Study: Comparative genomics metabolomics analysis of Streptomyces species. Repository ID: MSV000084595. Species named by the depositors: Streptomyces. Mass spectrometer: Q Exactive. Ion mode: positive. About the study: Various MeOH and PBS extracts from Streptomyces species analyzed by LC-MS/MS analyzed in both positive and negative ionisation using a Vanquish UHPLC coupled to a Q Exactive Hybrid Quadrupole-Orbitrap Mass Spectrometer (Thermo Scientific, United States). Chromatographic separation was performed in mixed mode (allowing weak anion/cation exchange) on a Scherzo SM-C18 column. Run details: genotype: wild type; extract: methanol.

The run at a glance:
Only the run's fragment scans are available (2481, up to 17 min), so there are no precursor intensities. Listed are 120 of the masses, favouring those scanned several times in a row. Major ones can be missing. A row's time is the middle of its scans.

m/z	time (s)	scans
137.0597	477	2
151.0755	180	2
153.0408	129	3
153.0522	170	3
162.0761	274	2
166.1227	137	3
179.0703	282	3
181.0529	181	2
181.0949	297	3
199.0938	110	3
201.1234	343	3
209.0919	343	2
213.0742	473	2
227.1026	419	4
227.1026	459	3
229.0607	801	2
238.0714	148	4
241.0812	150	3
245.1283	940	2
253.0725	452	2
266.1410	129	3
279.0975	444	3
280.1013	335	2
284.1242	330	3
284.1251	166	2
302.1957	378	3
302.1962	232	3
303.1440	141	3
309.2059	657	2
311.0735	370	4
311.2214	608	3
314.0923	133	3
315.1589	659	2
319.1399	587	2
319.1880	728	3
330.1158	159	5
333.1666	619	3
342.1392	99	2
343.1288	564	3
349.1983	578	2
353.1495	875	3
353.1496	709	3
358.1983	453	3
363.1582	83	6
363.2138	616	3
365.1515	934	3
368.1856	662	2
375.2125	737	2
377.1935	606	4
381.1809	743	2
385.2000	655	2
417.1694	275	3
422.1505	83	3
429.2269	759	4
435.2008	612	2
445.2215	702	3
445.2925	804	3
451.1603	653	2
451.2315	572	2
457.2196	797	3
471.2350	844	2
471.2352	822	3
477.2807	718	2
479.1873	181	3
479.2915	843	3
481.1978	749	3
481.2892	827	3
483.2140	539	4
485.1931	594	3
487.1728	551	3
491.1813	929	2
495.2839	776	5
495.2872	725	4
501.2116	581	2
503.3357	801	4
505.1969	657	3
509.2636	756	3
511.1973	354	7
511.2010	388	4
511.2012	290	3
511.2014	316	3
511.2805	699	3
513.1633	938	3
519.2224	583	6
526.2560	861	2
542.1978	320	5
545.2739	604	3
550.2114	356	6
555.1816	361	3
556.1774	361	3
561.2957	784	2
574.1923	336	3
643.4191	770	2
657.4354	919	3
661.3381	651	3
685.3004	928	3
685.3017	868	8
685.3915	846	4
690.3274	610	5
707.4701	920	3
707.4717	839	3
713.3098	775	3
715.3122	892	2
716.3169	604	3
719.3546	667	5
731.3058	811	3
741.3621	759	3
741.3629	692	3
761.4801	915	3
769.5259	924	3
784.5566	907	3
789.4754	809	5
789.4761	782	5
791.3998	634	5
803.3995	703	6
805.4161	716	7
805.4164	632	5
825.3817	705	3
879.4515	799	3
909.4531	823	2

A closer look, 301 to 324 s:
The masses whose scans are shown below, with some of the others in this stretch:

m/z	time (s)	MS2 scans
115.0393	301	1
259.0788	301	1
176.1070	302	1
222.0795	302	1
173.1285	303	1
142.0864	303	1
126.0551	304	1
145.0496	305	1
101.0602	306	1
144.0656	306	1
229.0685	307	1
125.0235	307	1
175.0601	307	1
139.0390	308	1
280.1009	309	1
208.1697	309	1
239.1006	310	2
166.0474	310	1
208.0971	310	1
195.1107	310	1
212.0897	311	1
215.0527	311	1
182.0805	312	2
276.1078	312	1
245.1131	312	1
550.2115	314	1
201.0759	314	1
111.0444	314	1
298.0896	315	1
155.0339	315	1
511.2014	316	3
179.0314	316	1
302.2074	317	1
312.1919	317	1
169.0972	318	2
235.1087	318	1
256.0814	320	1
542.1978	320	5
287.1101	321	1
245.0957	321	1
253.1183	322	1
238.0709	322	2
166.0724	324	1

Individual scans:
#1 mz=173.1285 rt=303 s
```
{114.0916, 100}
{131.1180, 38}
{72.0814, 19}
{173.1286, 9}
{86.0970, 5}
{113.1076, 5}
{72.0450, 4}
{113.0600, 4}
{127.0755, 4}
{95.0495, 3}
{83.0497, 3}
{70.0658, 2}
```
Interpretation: [M+H]+, C8H16N2O2, CC(=O)NCCCCNC(C)=O, N-(4-acetamidobutyl)acetamide [level 2].
Annotated peaks: 70.0658 C4H8N+; 72.0450 C3H6NO+; 72.0814 C4H10N+; 83.0497 C5H7O+ loss of C3H10N2O; 86.0970 C5H12N+ loss of C3H5NO2; 113.1076 C6H13N2+ loss of C2H4O2; 114.0916 C6H12NO+ (piece *CCCCNC(C)=O); 131.1180 C6H15N2O+ loss of C2H2O; 173.1286 C8H17N2O2+ (precursor)

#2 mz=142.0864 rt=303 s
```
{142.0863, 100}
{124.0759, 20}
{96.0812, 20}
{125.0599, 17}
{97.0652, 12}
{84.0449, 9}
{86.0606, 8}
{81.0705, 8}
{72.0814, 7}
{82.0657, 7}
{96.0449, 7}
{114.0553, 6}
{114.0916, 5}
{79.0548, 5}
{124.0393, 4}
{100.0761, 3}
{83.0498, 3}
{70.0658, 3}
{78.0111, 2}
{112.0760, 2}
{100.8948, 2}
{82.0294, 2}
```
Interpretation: Composition C7H12NO2+; not identified further. Estimated probability 0.99.
Annotated peaks: 70.0658 C4H8N+ loss of C3H4O2; 72.0814 C4H10N+ loss of C3H2O2; 79.0548 C6H7+ loss of CH5NO2; 81.0705 C6H9+ loss of CH3NO2; 82.0294 C4H4NO+ loss of C3H8O; 82.0657 C5H8N+ loss of C2H4O2; 83.0498 C5H7O+ loss of C2H5NO; 84.0449 C4H6NO+ loss of C3H6O; 86.0606 C4H8NO+ loss of C3H4O; 96.0449 C5H6NO+ loss of C2H6O; 96.0812 C6H10N+ loss of CH2O2; 97.0652 C6H9O+ loss of CH3NO; 100.0761 C5H10NO+ loss of C2H2O; 112.0760 C6H10NO+ loss of CH2O; 114.0553 C5H8NO2+ loss of C2H4; 114.0916 C6H12NO+ loss of CO; 124.0759 C7H10NO+ loss of H2O; 125.0599 C7H9O2+ loss of NH3; 142.0863 C7H12NO2+ (precursor)

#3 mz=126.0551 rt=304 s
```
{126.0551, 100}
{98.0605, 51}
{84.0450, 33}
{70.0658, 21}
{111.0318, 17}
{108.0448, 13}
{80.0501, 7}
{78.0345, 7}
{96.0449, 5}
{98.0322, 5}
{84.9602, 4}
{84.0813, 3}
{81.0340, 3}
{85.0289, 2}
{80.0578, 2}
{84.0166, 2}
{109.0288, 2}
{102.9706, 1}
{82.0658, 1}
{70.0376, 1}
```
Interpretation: C6H8NO2+; most likely C6H7NO2 as [M+H]+. No structure assigned. Estimated probability 1.00.
Annotated peaks: 70.0658 C4H8N+ loss of C2O2; 78.0345 C5H4N+ loss of CH4O2; 80.0501 C5H6N+ loss of CH2O2; 81.0340 C5H5O+ loss of CH3NO; 84.0450 C4H6NO+ loss of C2H2O; 96.0449 C5H6NO+ loss of CH2O; 98.0605 C5H8NO+ loss of CO; 108.0448 C6H6NO+ loss of H2O; 111.0318 C5H5NO2+•; 126.0551 C6H8NO2+ (precursor)
Ranked candidates for C6H7NO2 [M+H]+: N-Ethylmaleimide, CCN1C(=O)C=CC1=O (12%); 1-methyl-2H-pyridine-3,6-dione, CN1CC(=O)C=CC1=O (12%); 2-(methylamino)cyclopent-4-ene-1,3-dione, CNC1C(=O)C=CC1=O (7%); 2-methyl-7-oxa-2-azabicyclo[4.1.0]hept-4-en-3-one, CN1C(=O)C=CC2OC21 (4%); other (65%)

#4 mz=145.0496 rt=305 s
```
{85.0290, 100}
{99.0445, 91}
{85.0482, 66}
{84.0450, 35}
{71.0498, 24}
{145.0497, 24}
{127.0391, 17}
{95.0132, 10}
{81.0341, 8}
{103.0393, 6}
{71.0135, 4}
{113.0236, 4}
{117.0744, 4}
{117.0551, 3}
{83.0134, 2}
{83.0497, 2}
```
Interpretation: Composition C6H9O4+; not identified further. Estimated probability 1.00.
Annotated peaks: 71.0135 C3H3O2+ loss of C3H6O2; 71.0498 C4H7O+ loss of C2H2O3; 81.0341 C5H5O+ loss of CH2O2 + H2O; 85.0290 C4H5O2+ loss of C2H4O2; 95.0132 C5H3O2+; 99.0445 C5H7O2+ loss of CH2O2; 103.0393 C4H7O3+ loss of C2H2O; 113.0236 C5H5O3+ loss of CH4O; 127.0391 C6H7O3+ loss of H2O; 145.0497 C6H9O4+ (precursor)

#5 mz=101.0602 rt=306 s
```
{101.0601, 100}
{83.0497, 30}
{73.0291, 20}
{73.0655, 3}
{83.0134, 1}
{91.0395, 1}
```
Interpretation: C5H9O2+; most likely C5H8O2 as [M+H]+. No structure assigned. Estimated probability 0.78.
Annotated peaks: 73.0291 C3H5O2+ loss of C2H4; 73.0655 C4H9O+ loss of CO; 83.0497 C5H7O+ loss of H2O; 101.0601 C5H9O2+ (precursor)
Ranked candidates for C5H8O2 [M+H]+: 2(3H)-Furanone, dihydro-3-methyl-, (R)-, CC1CCOC1=O (7%); Gamma-Valerolactone, CC1CCC(=O)O1 (7%); 1,5-dioxaspiro[3.3]heptane, C1CC2(CCO2)O1 (7%); 2-ethenyloxetan-2-ol, C=CC1(O)CCO1 (7%); Ethyl acrylate, C=CC(=O)OCC (6%); other (66%)

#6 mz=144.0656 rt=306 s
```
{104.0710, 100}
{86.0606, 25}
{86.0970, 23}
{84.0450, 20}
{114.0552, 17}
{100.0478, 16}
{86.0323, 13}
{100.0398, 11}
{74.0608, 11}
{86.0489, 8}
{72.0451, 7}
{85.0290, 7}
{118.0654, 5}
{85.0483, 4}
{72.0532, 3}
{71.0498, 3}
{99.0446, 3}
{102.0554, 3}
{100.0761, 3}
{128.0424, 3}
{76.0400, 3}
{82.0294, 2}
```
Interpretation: Composition C6H10NO3+; not identified further. A better scan would help confirm this. Estimated probability 0.97.
Annotated peaks: 72.0451 C3H6NO+ loss of C3H4O2; 74.0608 C3H8NO+ loss of C3H2O2; 84.0450 C4H6NO+ loss of C2H4O2; 85.0290 C4H5O2+ loss of C2H5NO; 86.0606 C4H8NO+ loss of C2H2O2; 100.0398 C4H6NO2+ loss of C2H4O; 114.0552 C5H8NO2+ loss of CH2O

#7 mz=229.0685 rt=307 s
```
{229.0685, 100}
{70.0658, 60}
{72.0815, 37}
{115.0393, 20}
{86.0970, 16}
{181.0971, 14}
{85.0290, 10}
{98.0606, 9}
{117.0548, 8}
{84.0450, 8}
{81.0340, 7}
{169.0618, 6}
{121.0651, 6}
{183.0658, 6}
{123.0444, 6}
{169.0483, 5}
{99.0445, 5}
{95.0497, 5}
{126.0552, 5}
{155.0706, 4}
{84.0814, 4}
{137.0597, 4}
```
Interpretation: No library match. No formula scored well. Small ions: 126.0552 C6H8NO2+, 117.0548 C5H9O3+, 115.0393 C5H7O3+, 99.0445 C5H7O2+, 98.0606 C5H8NO+, 85.0290 C4H5O2+, 84.0450 C4H6NO+.

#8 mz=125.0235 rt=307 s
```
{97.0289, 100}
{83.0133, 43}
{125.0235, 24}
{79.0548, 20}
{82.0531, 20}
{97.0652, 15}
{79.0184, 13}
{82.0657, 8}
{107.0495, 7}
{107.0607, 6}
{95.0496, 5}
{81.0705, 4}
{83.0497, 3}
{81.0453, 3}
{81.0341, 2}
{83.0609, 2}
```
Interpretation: Tentative composition C6H5O3+. Estimated probability 0.79.
Annotated peaks: 79.0184 C5H3O+ loss of CH2O2; 83.0133 C4H3O2+ loss of C2H2O; 97.0289 C5H5O2+ loss of CO; 125.0235 C6H5O3+ (precursor)
Ranked candidates: O=C1C=CC(O)=CC1=O as [M+H]+ (in silico) (8%); 2,5-Furandicarboxaldehyde, O=Cc1ccc(C=O)o1 as [M+H]+ (6%); cis,cis-muconic acid, O=C(O)C=CC=CC(=O)O as [M+H-H2O]+ (5%); 2-(5-oxofuran-2-ylidene)acetaldehyde, O=CC=C1C=CC(=O)O1 as [M+H]+ (3%); other (78%)

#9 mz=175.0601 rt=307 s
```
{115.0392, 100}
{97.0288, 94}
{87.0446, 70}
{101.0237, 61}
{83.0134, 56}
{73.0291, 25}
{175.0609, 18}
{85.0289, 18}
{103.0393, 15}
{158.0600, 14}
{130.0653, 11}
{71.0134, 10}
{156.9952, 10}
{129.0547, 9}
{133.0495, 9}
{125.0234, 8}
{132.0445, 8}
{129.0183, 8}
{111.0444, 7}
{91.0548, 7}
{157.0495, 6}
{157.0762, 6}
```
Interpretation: Composition C7H11O5+; not identified further. Estimated probability 1.00.
Annotated peaks: 71.0134 C3H3O2+; 73.0291 C3H5O2+; 83.0134 C4H3O2+ loss of C3H8O3; 85.0289 C4H5O2+ loss of C3H6O3; 87.0446 C4H7O2+ loss of C3H4O3; 97.0288 C5H5O2+ loss of C2H6O3; 101.0237 C4H5O3+ loss of C3H6O2; 103.0393 C4H7O3+ loss of C3H4O2; 111.0444 C6H7O2+ loss of CH2O2 + H2O; 115.0392 C5H7O3+ loss of C2H4O2; 125.0234 C6H5O3+; 129.0183 C5H5O4+ loss of C2H6O; 129.0547 C6H9O3+ loss of CH2O2; 133.0495 C5H9O4+ loss of C2H2O; 157.0495 C7H9O4+ loss of H2O; 175.0609 C7H11O5+ (precursor)

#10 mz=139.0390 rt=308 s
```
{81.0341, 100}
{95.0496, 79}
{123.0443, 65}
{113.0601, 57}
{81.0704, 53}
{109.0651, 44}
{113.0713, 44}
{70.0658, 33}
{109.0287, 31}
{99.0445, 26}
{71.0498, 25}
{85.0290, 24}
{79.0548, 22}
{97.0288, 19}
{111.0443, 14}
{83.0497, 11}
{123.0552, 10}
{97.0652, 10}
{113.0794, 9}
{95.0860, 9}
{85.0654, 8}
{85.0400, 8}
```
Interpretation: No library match. No formula scored well. Precursor loses CO to 111.0443, CH2O to 109.0287, C2H2O to 97.0288, CO2 to 95.0496. Small ions: 123.0443 C7H7O2+, 111.0443 C6H7O2+, 109.0287 C6H5O2+, 99.0445 C5H7O2+, 97.0288 C5H5O2+, 95.0496 C6H7O+, 85.0400 C3H5N2O+, 85.0290 C4H5O2+, 83.0497 C5H7O+, 81.0341 C5H5O+, 79.0548 C6H7+.

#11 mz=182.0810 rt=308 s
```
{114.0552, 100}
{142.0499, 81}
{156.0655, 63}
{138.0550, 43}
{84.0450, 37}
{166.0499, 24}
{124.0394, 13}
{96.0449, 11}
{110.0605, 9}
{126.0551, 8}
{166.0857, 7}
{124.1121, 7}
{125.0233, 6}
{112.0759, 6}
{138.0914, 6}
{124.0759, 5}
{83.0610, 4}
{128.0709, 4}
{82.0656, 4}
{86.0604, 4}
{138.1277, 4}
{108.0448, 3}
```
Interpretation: Tentative composition C9H12NO3+. Estimated probability 0.79.
Annotated peaks: 82.0656 C5H8N+; 84.0450 C4H6NO+ loss of C5H6O2; 96.0449 C5H6NO+ loss of C4H6O2; 110.0605 C6H8NO+ loss of C3H4O2; 112.0759 C6H10NO+ loss of C3H2O2; 114.0552 C5H8NO2+ loss of C4H4O; 124.0394 C6H6NO2+ loss of C3H6O; 124.0759 C7H10NO+ loss of C2H2O2; 125.0233 C6H5O3+ loss of C3H7N; 126.0551 C6H8NO2+ loss of C3H4O; 128.0709 C6H10NO2+ loss of C3H2O; 138.0550 C7H8NO2+ loss of C2H4O; 138.0914 C8H12NO+ loss of CO2; 142.0499 C6H8NO3+ loss of C3H4; 156.0655 C7H10NO3+ loss of C2H2; 166.0499 C8H8NO3+ loss of CH4

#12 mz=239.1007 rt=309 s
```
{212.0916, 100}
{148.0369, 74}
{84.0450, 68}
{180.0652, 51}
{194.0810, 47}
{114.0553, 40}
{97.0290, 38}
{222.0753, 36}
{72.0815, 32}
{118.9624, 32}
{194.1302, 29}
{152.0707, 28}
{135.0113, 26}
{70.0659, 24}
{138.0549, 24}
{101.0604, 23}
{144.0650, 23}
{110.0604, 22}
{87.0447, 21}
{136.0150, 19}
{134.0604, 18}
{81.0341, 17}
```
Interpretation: C9H16N2NaO4+; most likely C9H16N2O4 as [M+Na]+. No structure assigned. This ion alone may not settle the call. Estimated probability 0.79.
Annotated peaks: 70.0659 C4H8N+; 72.0815 C4H10N+; 81.0341 C5H5O+; 84.0450 C4H6NO+; 87.0447 C4H7O2+; 97.0290 C5H5O2+; 101.0604 C5H9O2+; 110.0604 C6H8NO+; 114.0553 C5H8NO2+; 134.0604 C8H8NO+; 138.0549 C7H8NO2+; 144.0650 C6H10NO3+ loss of C3H6NNaO; 148.0369 C6H7NNaO2+ loss of C3H9NO2; 152.0707 C8H10NO2+; 180.0652 C9H10NO3+

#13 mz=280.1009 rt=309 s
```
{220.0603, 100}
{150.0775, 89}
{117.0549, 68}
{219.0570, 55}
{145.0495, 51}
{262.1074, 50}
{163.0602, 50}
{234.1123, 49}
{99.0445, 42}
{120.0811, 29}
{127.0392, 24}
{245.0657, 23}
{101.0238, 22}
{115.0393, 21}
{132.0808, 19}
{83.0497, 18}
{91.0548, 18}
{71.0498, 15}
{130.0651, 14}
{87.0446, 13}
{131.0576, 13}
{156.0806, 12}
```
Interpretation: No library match. No formula scored well. Small ions: 163.0602 C6H11O5+, 156.0806 C11H10N+, 150.0775 C6H8N5+, 145.0495 C6H9O4+, 132.0808 C9H10N+, 130.0651 C9H8N+, 127.0392 C6H7O3+, 120.0811 C8H10N+, 117.0549 C5H9O3+, 115.0393 C5H7O3+, 101.0238 C4H5O3+, 99.0445 C5H7O2+, 91.0548 C7H7+, 87.0446 C4H7O2+, 83.0497 C5H7O+. Possible markers: 163.0602 (hexose oxonium), 120.0811 (phenylalanine immonium), 91.0548 (benzyl or tropylium).

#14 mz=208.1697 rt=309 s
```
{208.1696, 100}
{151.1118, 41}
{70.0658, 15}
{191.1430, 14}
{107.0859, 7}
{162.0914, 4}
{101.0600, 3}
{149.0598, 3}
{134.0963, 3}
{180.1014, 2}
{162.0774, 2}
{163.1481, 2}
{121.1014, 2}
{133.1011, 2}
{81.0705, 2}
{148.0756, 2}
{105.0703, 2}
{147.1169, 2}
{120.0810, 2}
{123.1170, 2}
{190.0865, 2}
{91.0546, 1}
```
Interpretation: C13H22NO+; most likely C13H21NO as [M+H]+. No structure assigned. Estimated probability 0.75.
Annotated peaks: 70.0658 C4H8N+; 81.0705 C6H9+; 105.0703 C8H9+; 107.0859 C8H11+; 120.0810 C8H10N+ loss of C5H12O; 121.1014 C9H13+ loss of C4H9NO; 123.1170 C9H15+ loss of C4H7NO; 133.1011 C10H13+ loss of C3H9NO; 134.0963 C9H12N+ loss of C4H10O; 147.1169 C11H15+ loss of C2H7NO; 151.1118 C10H15O+ loss of C3H7N; 163.1481 C12H19+ loss of CH3NO; 191.1430 C13H19O+ loss of NH3; 208.1696 C13H22NO+ (precursor)

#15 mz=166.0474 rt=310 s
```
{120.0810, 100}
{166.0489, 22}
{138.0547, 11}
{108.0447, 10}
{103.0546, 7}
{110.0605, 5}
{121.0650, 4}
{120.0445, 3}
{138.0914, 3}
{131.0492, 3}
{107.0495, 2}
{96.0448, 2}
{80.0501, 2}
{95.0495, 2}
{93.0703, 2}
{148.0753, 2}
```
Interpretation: Tentative composition C8H8NO3+. Much of the strong signal is not assigned to this ion.

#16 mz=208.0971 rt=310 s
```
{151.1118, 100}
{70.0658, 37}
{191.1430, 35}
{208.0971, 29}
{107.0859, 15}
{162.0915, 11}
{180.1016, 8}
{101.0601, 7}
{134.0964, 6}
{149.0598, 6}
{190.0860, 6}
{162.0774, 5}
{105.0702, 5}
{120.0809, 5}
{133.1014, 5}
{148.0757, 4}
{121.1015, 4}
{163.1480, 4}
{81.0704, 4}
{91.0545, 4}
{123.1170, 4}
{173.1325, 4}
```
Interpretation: Tentative composition C11H14NO3+.

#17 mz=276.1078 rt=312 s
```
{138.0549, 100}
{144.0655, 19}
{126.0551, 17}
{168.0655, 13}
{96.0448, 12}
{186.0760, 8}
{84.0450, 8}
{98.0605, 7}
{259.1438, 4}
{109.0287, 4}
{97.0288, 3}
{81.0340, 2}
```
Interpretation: Composition C11H18NO7+; not identified further. Estimated probability 1.00.
Annotated peaks: 84.0450 C4H6NO+; 96.0448 C5H6NO+; 98.0605 C5H8NO+; 126.0551 C6H8NO2+; 138.0549 C7H8NO2+; 144.0655 C6H10NO3+; 168.0655 C8H10NO3+; 186.0760 C8H12NO4+ loss of C3H6O3

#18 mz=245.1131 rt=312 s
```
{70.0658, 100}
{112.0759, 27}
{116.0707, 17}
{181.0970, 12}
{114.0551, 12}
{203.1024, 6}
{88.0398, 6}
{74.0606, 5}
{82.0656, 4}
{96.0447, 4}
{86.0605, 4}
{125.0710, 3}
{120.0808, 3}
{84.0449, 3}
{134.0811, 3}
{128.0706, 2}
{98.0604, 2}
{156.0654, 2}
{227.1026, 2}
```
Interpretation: C10H17N2O5+; most likely C10H16N2O5 as [M+H]+. No structure assigned. Estimated probability 0.98. Class: Carboxylic acids and derivatives.
Annotated peaks: 70.0658 C4H8N+; 74.0606 C3H8NO+; 82.0656 C5H8N+; 88.0398 C3H6NO2+; 112.0759 C6H10NO+; 114.0551 C5H8NO2+; 116.0707 C5H10NO2+; 181.0970 C9H13N2O2+ loss of CH2O2 + H2O; 203.1024 C8H15N2O4+ loss of C2H2O
Ranked candidates for C10H16N2O5 [M+H]+: CC(=O)N1CCCC1C(=O)NC(CO)C(=O)O (in silico) (9%); Prolylglutamic acid, O=C(O)CCC(NC(=O)C1CCCN1)C(=O)O (3%); other (88%)

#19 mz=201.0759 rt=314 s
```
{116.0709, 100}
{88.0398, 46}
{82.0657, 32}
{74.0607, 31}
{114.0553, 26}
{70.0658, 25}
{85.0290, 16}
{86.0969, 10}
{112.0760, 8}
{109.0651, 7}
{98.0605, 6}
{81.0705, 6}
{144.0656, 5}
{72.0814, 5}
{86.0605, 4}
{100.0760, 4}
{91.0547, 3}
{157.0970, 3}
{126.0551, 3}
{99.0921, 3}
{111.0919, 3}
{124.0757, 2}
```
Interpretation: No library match. No formula scored well. Small ions: 109.0651 C7H9O+, 98.0605 C5H8NO+, 85.0290 C4H5O2+, 82.0657 C5H8N+, 81.0705 C6H9+.

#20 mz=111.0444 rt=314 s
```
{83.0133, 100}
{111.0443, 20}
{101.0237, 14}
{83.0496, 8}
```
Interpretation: Tentative composition C6H7O2+. Estimated probability 0.68.
Annotated peaks: 83.0133 C4H3O2+ loss of C2H4; 83.0496 C5H7O+ loss of CO; 111.0443 C6H7O2+ (precursor)

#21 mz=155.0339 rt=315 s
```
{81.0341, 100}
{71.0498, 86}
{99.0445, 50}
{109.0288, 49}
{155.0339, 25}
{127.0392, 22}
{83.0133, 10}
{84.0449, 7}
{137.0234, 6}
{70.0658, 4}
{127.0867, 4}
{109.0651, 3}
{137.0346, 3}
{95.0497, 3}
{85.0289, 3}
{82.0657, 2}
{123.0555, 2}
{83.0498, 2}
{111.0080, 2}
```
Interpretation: [M+H]+ of patulin (C7H6O4); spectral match. O=C1C=C2C(=CCOC2O)O1.
Annotated peaks: 71.0498 C4H7O+ loss of C3O3; 81.0341 C5H5O+ loss of C2H2O3; 83.0133 C4H3O2+ loss of C3H4O2; 83.0498 C5H7O+ loss of C2O3; 85.0289 C4H5O2+ loss of C3H2O2; 99.0445 C5H7O2+ loss of C2O2; 109.0288 C6H5O2+ loss of CH2O2; 111.0080 C5H3O3+ loss of C2H4O; 127.0392 C6H7O3+ loss of CO; 137.0234 C7H5O3+ loss of H2O; 155.0339 C7H7O4+ (precursor)

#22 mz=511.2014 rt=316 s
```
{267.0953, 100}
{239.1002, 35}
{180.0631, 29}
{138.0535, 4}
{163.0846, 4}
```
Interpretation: Tentative composition C20H32N4NaO10+. Estimated probability 0.56.
Annotated peaks: 180.0631 C7H11NNaO3+; 239.1002 C9H16N2NaO4+; 267.0953 C10H16N2NaO5+

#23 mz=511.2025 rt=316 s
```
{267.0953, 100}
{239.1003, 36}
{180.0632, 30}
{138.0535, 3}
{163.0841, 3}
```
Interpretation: Tentative composition C20H32N4NaO10+. Estimated probability 0.56.
Annotated peaks: 180.0632 C7H11NNaO3+; 239.1003 C9H16N2NaO4+; 267.0953 C10H16N2NaO5+

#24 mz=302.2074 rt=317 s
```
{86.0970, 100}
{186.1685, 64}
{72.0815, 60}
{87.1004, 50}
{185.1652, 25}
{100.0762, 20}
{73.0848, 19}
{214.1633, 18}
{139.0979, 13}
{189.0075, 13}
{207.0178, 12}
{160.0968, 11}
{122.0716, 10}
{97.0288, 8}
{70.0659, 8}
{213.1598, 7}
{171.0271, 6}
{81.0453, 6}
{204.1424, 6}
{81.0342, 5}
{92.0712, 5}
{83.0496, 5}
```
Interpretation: C14H28N3O4+; most likely C14H27N3O4 as [M+H]+. No structure assigned. Estimated probability 0.94.
Annotated peaks: 70.0659 C4H8N+; 72.0815 C4H10N+; 81.0342 C5H5O+; 81.0453 C4H5N2+; 83.0496 C5H7O+; 86.0970 C5H12N+; 92.0712 C3H10NO2+; 97.0288 C5H5O2+; 100.0762 C5H10NO+; 122.0716 C6H8N3+; 160.0968 C7H14NO3+; 185.1652 C10H21N2O+; 213.1598 C11H21N2O2+ loss of C3H7NO2

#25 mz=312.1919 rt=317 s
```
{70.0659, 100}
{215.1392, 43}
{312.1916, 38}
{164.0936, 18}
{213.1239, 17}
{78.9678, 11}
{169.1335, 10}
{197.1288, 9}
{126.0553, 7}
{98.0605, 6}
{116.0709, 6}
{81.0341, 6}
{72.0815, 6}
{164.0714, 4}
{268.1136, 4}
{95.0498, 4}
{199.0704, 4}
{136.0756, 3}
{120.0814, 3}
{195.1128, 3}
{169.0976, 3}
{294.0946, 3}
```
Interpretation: C15H26N3O4+; most likely C15H25N3O4 as [M+H]+. No structure assigned. Estimated probability 0.96.
Annotated peaks: 70.0659 C4H8N+; 72.0815 C4H10N+; 81.0341 C5H5O+; 98.0605 C5H8NO+; 116.0709 C5H10NO2+; 126.0553 C6H8NO2+; 164.0714 C9H10NO2+; 169.1335 C9H17N2O+; 197.1288 C10H17N2O2+; 213.1239 C10H17N2O3+ loss of C5H9NO; 215.1392 C10H19N2O3+ loss of C5H7NO; 312.1916 C15H26N3O4+ (precursor)
Ranked candidates for C15H25N3O4 [M+H]+: Pro-Pro-Val, CC(C)C(NC(=O)C1CCCN1C(=O)C1CCCN1)C(=O)O (39%); Val-pro-pro, CC(C)C(N)C(=O)N1CCCC1C(=O)N1CCCC1C(=O)O (11%); Pro-Val-Pro, CC(C)C(NC(=O)C1CCCN1)C(=O)N1CCCC1C(=O)O (7%); other (43%)

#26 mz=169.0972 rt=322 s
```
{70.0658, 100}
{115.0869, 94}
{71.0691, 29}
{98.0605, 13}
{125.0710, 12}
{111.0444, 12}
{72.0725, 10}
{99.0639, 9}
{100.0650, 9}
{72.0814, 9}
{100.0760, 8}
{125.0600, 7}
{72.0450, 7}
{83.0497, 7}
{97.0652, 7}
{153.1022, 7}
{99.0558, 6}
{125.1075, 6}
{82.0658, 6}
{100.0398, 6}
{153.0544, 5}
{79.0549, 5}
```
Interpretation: C8H13N2O2+; most likely C8H12N2O2 as [M+H]+. No structure assigned. Estimated probability 0.77.
Annotated peaks: 70.0658 C4H8N+ loss of C4H5NO2; 72.0450 C3H6NO+ loss of C5H7NO; 72.0814 C4H10N+ loss of C4H3NO2; 79.0549 C6H7+ loss of C2H6N2O2; 82.0658 C5H8N+ loss of C3H5NO2; 83.0497 C5H7O+ loss of C3H6N2O; 97.0652 C6H9O+ loss of C2H4N2O; 98.0605 C5H8NO+ loss of C3H5NO; 99.0558 C4H7N2O+ loss of C4H6O; 100.0398 C4H6NO2+ loss of C4H7N; 100.0760 C5H10NO+ loss of C3H3NO; 111.0444 C6H7O2+ loss of C2H6N2; 115.0869 C5H11N2O+ loss of C3H2O; 125.0600 C7H9O2+ loss of CH4N2; 125.0710 C6H9N2O+ loss of C2H4O; 125.1075 C7H13N2+ loss of CO2
Ranked candidates for C8H12N2O2 [M+H]+: Cyclo(-Ala-Pro), CC1N=C(O)C2CCCN2C1=O (8%); N-prop-2-enoylpyrrolidine-2-carboxamide, C=CC(=O)NC(=O)C1CCCN1 (7%); other (85%)

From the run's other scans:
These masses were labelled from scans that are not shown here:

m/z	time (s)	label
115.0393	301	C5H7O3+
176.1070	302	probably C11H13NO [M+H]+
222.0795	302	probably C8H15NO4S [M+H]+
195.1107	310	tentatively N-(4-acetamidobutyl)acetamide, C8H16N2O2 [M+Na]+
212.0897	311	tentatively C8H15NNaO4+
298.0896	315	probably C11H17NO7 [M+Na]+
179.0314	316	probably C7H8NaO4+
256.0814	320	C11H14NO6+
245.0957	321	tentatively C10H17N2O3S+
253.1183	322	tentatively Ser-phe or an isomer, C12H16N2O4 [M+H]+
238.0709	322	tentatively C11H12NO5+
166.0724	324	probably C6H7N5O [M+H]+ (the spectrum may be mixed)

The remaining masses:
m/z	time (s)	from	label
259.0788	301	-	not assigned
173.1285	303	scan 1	putatively N-(4-acetamidobutyl)acetamide, C8H16N2O2 [M+H]+
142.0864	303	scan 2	C7H12NO2+
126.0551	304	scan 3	probably C6H7NO2 [M+H]+
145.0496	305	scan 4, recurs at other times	C6H9O4+ (perhaps background, or a peak's tail)
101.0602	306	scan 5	probably C5H8O2 [M+H]+
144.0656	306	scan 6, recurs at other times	probably C6H10NO3+ (perhaps background, or a peak's tail)
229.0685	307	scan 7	not assigned
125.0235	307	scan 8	tentatively C6H5O3+
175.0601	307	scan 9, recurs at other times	C7H11O5+ (perhaps background, or a peak's tail)
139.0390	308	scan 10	not assigned
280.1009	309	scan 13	not assigned
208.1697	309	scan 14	probably C13H21NO [M+H]+
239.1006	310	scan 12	probably C9H16N2O4 [M+Na]+
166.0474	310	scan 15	tentatively C8H8NO3+ (the spectrum may be mixed)
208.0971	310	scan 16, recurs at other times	tentatively C11H14NO3+ (perhaps background, or a peak's tail)
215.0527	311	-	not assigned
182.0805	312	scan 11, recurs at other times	tentatively C9H12NO3+ (perhaps background, or a peak's tail)
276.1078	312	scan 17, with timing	probably [M+H]+ of the molecule that gives 298.0896 (C11H17NO7)
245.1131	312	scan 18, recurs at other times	probably C10H16N2O5 [M+H]+ (perhaps background, or a peak's tail)
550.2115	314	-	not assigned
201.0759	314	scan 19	not assigned
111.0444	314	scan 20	tentatively C6H7O2+
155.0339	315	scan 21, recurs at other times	putatively patulin, C7H6O4 [M+H]+ (perhaps background, or a peak's tail)
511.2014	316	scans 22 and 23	tentatively C20H32N4NaO10+
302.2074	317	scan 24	probably C14H27N3O4 [M+H]+
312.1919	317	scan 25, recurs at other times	probably C15H25N3O4 [M+H]+ (perhaps background, or a peak's tail)
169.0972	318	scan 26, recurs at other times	probably C8H12N2O2 [M+H]+ (perhaps background, or a peak's tail)
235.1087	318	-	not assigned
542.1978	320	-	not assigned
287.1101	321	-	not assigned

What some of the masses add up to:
- At 315 s, 2 masses probably come from one molecule, C11H17NO7: 298.0896 [M+Na]+ and 276.1078 [M+H]+.